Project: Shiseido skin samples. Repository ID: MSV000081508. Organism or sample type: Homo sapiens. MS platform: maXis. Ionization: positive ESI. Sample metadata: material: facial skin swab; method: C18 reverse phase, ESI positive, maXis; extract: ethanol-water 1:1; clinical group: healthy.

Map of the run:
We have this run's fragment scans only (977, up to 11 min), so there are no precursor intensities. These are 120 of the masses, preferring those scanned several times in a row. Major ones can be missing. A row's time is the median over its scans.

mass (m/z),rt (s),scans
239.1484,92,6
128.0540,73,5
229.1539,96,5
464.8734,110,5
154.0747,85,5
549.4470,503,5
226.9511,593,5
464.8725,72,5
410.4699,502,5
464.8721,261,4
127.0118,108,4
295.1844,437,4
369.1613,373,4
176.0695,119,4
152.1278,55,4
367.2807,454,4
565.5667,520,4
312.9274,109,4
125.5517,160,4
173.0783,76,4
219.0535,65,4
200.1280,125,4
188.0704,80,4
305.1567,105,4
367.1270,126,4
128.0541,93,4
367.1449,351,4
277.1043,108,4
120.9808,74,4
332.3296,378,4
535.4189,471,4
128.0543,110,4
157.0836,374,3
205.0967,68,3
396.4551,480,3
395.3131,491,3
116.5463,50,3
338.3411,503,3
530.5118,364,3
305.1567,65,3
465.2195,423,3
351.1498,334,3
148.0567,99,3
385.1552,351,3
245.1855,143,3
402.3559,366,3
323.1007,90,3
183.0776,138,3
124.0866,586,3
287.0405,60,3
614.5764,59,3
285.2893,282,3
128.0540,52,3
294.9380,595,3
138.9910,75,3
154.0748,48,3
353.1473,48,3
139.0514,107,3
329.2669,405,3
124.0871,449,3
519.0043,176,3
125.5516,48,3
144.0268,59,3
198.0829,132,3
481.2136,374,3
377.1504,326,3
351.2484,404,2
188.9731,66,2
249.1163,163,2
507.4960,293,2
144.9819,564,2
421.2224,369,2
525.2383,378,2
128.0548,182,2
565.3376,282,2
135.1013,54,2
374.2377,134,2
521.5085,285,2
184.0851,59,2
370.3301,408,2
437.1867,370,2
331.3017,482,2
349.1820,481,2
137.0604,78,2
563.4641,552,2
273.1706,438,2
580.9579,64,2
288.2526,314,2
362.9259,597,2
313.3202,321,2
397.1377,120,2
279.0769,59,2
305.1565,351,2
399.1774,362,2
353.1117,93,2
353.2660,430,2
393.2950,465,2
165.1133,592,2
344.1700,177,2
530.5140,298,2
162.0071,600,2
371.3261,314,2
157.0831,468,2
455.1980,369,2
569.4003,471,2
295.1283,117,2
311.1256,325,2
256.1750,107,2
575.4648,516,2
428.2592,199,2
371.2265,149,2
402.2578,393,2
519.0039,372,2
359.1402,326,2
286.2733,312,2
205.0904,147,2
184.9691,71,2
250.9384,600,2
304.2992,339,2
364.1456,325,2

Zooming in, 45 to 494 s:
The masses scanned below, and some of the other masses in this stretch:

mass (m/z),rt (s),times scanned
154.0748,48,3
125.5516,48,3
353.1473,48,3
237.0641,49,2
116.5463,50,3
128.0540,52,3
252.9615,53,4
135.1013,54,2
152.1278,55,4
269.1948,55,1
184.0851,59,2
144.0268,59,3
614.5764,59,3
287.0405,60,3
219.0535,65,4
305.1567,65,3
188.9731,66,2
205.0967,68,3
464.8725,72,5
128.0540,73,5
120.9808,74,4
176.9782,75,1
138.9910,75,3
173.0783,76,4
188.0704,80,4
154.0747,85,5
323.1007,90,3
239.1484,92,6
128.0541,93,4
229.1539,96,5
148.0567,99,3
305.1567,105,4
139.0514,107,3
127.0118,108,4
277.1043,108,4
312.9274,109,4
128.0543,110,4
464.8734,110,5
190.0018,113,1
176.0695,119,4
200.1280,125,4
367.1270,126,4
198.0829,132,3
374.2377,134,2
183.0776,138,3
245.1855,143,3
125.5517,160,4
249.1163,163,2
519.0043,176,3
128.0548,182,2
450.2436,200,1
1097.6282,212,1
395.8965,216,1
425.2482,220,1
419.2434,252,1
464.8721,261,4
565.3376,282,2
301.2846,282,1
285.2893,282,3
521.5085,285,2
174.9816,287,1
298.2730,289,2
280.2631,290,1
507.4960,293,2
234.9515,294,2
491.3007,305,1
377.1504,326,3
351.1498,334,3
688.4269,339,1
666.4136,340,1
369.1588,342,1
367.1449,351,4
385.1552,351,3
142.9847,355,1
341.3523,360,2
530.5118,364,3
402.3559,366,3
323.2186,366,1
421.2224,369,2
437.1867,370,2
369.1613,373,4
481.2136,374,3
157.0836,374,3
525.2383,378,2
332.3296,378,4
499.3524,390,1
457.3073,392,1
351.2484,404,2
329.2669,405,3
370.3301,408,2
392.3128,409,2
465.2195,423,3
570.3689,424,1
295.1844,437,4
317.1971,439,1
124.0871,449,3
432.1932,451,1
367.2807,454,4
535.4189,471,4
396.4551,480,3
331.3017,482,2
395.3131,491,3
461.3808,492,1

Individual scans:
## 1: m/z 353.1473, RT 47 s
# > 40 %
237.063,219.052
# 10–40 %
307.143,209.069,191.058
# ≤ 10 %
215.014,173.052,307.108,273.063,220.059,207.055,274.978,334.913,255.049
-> Tentative composition C20H21N2O4+.
Fragment ions: 207.055 C13H7N2O+; 220.059 C11H10NO4+; 237.063 C14H9N2O2+; 307.108 C18H15N2O3+ loss of C2H6O; 307.143 C19H19N2O2+ loss of CH2O2

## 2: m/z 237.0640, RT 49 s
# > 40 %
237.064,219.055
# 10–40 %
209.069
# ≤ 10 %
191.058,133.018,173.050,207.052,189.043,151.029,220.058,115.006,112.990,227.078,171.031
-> Ion C14H9N2O2+, likely [M+H]+ of C14H8N2O2; structure open. This scan alone may not settle the call.
Structure candidates for C14H8N2O2 [M+H]+, most likely first: 22% O=c1[nH]c2cc3c4c(cccc4c2[nH]c1=O)C=C3; 9% O=c1ccc2nc(O)cc3c4ccccc4n1c23; 7% O=c1cccc(C#CC#Cc2cccc(=O)[nH]2)[nH]1; 62% none of these
Fragment ions: 209.069 C13H9N2O+ loss of CO; 237.064 C14H9N2O2+ (precursor)

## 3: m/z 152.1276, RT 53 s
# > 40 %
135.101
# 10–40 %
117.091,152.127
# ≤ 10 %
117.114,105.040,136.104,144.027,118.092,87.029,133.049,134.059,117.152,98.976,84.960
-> Ion C6H18NO3+, likely [M+NH4]+ of C6H14O3; structure open. Likely class: Organooxygen compounds.
Structure candidates for C6H14O3 [M+NH4]+, most likely first: 17% 1,1'-oxydi-2-propanol, CC(O)COCC(C)O; 12% poly(propylene glycol) macromolecule, CC(O)COC(C)CO; 7% 3-(3-hydroxypropoxy)propan-1-ol, OCCCOCCCO; 64% none of these
Fragment ions: 117.091 C6H13O2+ loss of H2O + NH3; 135.101 C6H15O3+ loss of NH3; 152.127 C6H18NO3+ (precursor)

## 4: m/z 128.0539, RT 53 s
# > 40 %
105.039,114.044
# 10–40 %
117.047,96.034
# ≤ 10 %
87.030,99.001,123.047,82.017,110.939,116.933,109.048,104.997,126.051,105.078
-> Tentative composition C6H10NS+. This scan alone may not settle the call. Much of the strong signal is not assigned to this ion.

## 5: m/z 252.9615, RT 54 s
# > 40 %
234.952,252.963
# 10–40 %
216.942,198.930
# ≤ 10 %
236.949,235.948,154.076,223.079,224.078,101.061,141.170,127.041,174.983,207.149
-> Reads as inorganic or metal-containing ion.

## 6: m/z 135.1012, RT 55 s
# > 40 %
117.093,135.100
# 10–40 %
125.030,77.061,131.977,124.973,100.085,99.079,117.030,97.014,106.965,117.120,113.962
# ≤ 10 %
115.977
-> Appears at about the same time as scan 3, and the two masses fit one molecule, C6H14O3, as [M+NH4]+ there and [M+H]+ here. So this ion is probably C6H15O3+.

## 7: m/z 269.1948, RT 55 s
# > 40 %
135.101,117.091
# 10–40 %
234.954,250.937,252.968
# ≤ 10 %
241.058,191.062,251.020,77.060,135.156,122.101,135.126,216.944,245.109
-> Elutes with scan 3, and the two masses fit one molecule, C6H14O3, as [M+NH4]+ there and [2M+H]+ here. So this ion is probably C12H29O6+.
Fragment ions: 77.060 C3H9O2+; 117.091 C6H13O2+; 135.101 C6H15O3+

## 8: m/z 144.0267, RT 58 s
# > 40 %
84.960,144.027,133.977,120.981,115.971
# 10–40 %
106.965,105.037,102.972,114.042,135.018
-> Reads as inorganic or metal-containing ion.

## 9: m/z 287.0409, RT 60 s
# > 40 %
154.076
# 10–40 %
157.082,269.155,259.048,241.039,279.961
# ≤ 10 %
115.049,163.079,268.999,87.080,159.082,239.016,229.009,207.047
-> Precursor loses CO to 259.048. Small ions: 115.049 C4H7N2O2+. No confident formula. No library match.

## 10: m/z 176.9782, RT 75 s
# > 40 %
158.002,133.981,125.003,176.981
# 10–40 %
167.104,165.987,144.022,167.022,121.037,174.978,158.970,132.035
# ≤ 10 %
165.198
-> Reads as inorganic or metal-containing ion. This scan alone may not settle the call.

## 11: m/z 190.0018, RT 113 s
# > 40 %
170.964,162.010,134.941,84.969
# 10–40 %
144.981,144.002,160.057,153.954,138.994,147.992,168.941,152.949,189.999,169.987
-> Precursor loses C2H2O to 147.992, CH3NO to 144.981. No confident formula. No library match.

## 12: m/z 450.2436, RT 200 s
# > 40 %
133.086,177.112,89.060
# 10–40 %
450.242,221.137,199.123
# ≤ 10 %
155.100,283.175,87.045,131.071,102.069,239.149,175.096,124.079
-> Small ions: 89.060 C4H9O2+, 87.045 C4H7O2+. No confident formula. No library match.

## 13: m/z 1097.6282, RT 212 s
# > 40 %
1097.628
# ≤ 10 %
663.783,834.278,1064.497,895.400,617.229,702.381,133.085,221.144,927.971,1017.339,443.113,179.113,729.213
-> Tentative composition C46H97O28+. Another ion of the same compound would help confirm this.

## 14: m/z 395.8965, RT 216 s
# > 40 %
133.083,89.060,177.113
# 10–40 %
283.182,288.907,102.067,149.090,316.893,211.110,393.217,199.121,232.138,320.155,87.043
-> Small ions: 149.090 C5H13N2O3+, 89.060 C4H9O2+, 87.043 C4H7O2+. No confident formula. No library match.

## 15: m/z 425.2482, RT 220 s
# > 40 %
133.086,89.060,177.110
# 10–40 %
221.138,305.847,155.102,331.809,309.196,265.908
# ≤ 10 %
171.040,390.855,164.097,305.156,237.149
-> Small ions: 89.060 C4H9O2+. No confident formula. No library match.

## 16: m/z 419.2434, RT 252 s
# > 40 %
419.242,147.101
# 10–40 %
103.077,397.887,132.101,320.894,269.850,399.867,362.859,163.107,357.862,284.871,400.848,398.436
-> Small ions: 103.077 C5H11O2+. No confident formula. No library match.

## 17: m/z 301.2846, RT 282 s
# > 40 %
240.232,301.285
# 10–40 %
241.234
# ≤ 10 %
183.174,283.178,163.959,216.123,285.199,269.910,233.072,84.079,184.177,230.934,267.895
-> [M+H]+ of C17H36N2O2; a weak lead is lauramidopropyl dimethylamine oxide, CCCCCCCCCCCC(=O)NCCC[N+](C)(C)[O-] or something close to it. This scan alone may not settle the call.
Fragment ions: 183.174 C12H23O+; 240.232 C15H30NO+ loss of C2H7NO; 301.285 C17H37N2O2+ (precursor)

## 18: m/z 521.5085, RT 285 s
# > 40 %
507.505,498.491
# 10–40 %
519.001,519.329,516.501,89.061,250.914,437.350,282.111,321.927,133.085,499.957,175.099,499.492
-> Small ions: 89.061 C4H9O2+. No confident formula. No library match.

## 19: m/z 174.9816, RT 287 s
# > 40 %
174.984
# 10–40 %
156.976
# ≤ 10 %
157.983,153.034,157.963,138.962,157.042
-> Reads as inorganic or metal-containing ion.

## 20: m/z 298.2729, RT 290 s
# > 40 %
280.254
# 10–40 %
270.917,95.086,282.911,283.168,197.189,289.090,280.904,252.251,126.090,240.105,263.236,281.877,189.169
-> Precursor loses H2O + NH3 to 263.236. No confident formula. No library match.

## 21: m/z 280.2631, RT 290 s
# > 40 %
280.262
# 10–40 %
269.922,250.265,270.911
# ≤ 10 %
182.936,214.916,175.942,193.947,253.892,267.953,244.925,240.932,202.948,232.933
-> Tentative composition C18H34NO+. This scan alone may not settle the call.

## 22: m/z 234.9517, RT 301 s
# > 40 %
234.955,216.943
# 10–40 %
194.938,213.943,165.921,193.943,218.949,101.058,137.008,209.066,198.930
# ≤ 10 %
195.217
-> Precursor loses H2O to 216.943, 2 H2O to 198.930. No confident formula. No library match.

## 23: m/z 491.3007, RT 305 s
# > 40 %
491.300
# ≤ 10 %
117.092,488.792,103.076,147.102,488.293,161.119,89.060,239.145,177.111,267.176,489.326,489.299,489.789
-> Small ions: 89.060 C4H9O2+. No confident formula. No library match.

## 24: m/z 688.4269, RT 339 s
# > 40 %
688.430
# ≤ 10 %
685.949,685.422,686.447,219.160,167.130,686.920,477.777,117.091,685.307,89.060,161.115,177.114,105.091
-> Small ions: 105.091 C5H13O2+, 89.060 C4H9O2+. No confident formula. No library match.

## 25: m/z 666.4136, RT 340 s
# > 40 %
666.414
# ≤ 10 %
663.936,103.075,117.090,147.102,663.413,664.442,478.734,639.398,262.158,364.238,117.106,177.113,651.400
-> Precursor loses HCN to 639.398. No confident formula. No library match.

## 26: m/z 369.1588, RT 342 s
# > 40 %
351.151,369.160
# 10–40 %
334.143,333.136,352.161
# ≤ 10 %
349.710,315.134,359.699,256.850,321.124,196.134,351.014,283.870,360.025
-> Precursor loses 2 H2O to 333.136. Ranked ion formulas (unconfirmed): C16H25N4O4S+, score 0.13. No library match.

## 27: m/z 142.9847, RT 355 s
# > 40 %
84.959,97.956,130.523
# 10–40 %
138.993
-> Reads as inorganic or metal-containing ion.

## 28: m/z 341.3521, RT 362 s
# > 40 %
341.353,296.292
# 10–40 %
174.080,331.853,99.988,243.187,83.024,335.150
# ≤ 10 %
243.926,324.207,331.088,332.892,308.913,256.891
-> Ion formula C21H45N2O+; adduct and structure open. This scan alone may not settle the call.

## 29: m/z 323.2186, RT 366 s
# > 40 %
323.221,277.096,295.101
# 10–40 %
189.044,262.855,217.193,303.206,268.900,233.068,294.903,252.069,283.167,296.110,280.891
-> Tentative composition C17H32NaO4+. Another ion of the same compound would help confirm this. Much of the strong signal is not assigned to this ion.

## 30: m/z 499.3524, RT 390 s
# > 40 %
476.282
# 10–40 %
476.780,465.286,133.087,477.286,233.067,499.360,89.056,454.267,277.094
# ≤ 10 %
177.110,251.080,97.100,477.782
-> Small ions: 97.100 C7H13+. No confident formula. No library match.

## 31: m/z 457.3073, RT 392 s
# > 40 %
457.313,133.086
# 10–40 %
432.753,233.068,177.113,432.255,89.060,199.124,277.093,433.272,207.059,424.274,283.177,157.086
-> Small ions: 89.060 C4H9O2+. No confident formula. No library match.

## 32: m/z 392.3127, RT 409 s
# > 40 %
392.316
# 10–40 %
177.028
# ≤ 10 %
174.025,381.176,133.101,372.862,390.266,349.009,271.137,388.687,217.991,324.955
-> Ion formula C22H43NNaO3+; adduct and structure open. Another ion of the same compound would help confirm this.

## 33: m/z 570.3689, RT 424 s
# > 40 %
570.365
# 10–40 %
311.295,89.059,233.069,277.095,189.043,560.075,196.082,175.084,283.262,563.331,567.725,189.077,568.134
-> Small ions: 89.059 C4H9O2+. No confident formula. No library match.

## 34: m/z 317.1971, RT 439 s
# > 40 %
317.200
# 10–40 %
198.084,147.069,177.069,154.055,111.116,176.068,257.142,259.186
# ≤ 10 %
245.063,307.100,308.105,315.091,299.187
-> Precursor loses H2O to 299.187. Small ions: 111.116 C8H15+. No confident formula. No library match.

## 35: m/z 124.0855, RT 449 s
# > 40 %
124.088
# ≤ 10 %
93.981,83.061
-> Ion formula C6H10N3+; adduct and structure open. This scan alone may not settle the call.

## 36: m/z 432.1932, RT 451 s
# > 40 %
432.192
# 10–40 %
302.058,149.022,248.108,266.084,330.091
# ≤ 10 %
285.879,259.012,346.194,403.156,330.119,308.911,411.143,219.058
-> Precursor loses C3H2O3 to 346.194. Ranked ion formulas (unconfirmed): C25H26N3O4+, score 0.11. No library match.

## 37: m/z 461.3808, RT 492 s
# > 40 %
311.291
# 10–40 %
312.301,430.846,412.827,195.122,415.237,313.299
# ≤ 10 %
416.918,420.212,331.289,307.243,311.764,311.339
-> Tentative composition C26H53O6+. This scan alone may not settle the call. Much of the strong signal is not assigned to this ion.

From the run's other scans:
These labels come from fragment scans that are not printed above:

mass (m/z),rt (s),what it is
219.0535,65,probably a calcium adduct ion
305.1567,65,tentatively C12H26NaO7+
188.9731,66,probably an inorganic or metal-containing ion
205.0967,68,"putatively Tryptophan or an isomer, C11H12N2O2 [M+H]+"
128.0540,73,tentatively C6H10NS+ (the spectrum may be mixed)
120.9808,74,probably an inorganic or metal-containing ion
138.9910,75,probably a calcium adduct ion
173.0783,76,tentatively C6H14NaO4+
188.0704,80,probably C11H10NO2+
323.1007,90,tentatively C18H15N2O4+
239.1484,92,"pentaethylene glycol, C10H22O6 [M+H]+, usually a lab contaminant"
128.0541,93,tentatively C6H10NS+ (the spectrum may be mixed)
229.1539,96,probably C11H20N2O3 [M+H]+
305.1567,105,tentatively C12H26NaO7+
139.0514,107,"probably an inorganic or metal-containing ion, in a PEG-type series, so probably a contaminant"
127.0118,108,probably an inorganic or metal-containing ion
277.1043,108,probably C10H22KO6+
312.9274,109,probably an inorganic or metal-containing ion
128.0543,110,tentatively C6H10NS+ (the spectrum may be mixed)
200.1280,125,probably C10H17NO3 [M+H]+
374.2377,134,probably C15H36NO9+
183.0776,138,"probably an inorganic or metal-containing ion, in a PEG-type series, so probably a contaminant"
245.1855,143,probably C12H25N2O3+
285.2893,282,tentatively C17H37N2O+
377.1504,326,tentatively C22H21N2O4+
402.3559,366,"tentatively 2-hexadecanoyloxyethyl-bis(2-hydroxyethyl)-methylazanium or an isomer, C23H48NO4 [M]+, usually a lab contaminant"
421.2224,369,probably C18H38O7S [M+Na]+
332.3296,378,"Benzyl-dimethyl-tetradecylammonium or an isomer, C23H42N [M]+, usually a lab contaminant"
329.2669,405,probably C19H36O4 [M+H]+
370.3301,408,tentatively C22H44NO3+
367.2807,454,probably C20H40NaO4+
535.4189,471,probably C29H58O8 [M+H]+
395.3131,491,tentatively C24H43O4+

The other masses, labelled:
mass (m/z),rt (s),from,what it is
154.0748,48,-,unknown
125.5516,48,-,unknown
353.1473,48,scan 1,tentatively C20H21N2O4+
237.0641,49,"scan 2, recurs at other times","probably C14H8N2O2 [M+H]+ (perhaps background, or a peak's tail)"
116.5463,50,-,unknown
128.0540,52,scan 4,tentatively C6H10NS+ (the spectrum may be mixed)
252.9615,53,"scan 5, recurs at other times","probably an inorganic or metal-containing ion (perhaps background, or a peak's tail)"
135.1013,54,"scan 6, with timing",probably [M+H]+ of the molecule that gives 152.1278 (C6H14O3)
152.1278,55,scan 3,probably C6H14O3 [M+NH4]+
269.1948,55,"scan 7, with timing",probably [2M+H]+ of the molecule that gives 152.1278 (C6H14O3)
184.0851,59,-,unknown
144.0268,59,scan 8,probably an inorganic or metal-containing ion
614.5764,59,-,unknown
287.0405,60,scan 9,unknown
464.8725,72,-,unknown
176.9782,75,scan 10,probably an inorganic or metal-containing ion
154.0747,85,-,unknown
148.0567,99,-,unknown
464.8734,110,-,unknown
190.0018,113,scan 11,unknown
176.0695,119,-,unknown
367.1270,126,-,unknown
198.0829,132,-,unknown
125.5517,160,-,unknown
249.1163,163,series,"likely a PEG-type polymer or detergent, in a series 44.026 Da apart in neutral mass"
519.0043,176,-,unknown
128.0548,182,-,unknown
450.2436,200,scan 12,unknown
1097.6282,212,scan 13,tentatively C46H97O28+
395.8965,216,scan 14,unknown
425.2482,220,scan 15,unknown
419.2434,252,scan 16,unknown
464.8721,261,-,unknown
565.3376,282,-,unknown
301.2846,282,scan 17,"tentatively lauramidopropyl dimethylamine oxide or an isomer, C17H36N2O2 [M+H]+, usually a lab contaminant"
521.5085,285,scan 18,unknown
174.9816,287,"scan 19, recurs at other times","probably an inorganic or metal-containing ion (perhaps background, or a peak's tail)"
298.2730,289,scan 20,unknown
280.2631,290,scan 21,tentatively C18H34NO+
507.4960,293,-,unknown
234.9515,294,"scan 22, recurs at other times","unknown (perhaps background, or a peak's tail)"
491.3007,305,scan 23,unknown
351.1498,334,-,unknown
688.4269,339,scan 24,unknown
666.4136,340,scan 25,unknown
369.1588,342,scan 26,unknown
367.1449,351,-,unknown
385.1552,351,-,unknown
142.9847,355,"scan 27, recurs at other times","probably an inorganic or metal-containing ion (perhaps background, or a peak's tail)"
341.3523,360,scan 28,probably C21H45N2O+
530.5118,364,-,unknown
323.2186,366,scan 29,tentatively C17H32NaO4+ (the spectrum may be mixed)
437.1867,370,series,"likely a PEG-type polymer or detergent, in a series 44.026 Da apart in neutral mass"
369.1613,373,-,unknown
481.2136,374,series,"likely a PEG-type polymer or detergent, in a series 44.026 Da apart in neutral mass"
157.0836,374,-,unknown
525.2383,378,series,"likely a PEG-type polymer or detergent, in a series 44.026 Da apart in neutral mass"
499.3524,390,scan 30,unknown
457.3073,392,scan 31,unknown
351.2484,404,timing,probably [M+Na]+ of the molecule that gives 329.2669 (C19H36O4)
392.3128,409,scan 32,probably C22H43NNaO3+
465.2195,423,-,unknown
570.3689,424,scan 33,unknown
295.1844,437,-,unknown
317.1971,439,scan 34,unknown
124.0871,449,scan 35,probably C6H10N3+
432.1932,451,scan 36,unknown
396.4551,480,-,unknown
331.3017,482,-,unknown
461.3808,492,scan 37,tentatively C26H53O6+ (the spectrum may be mixed)

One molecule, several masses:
- At 55 s, 3 masses probably come from one molecule, C6H14O3: 152.1278 [M+NH4]+, 135.1013 [M+H]+ and 269.1948 [2M+H]+.
- At 405 s, 2 masses probably come from one molecule, C19H36O4: 329.2669 [M+H]+ and 351.2484 [M+Na]+.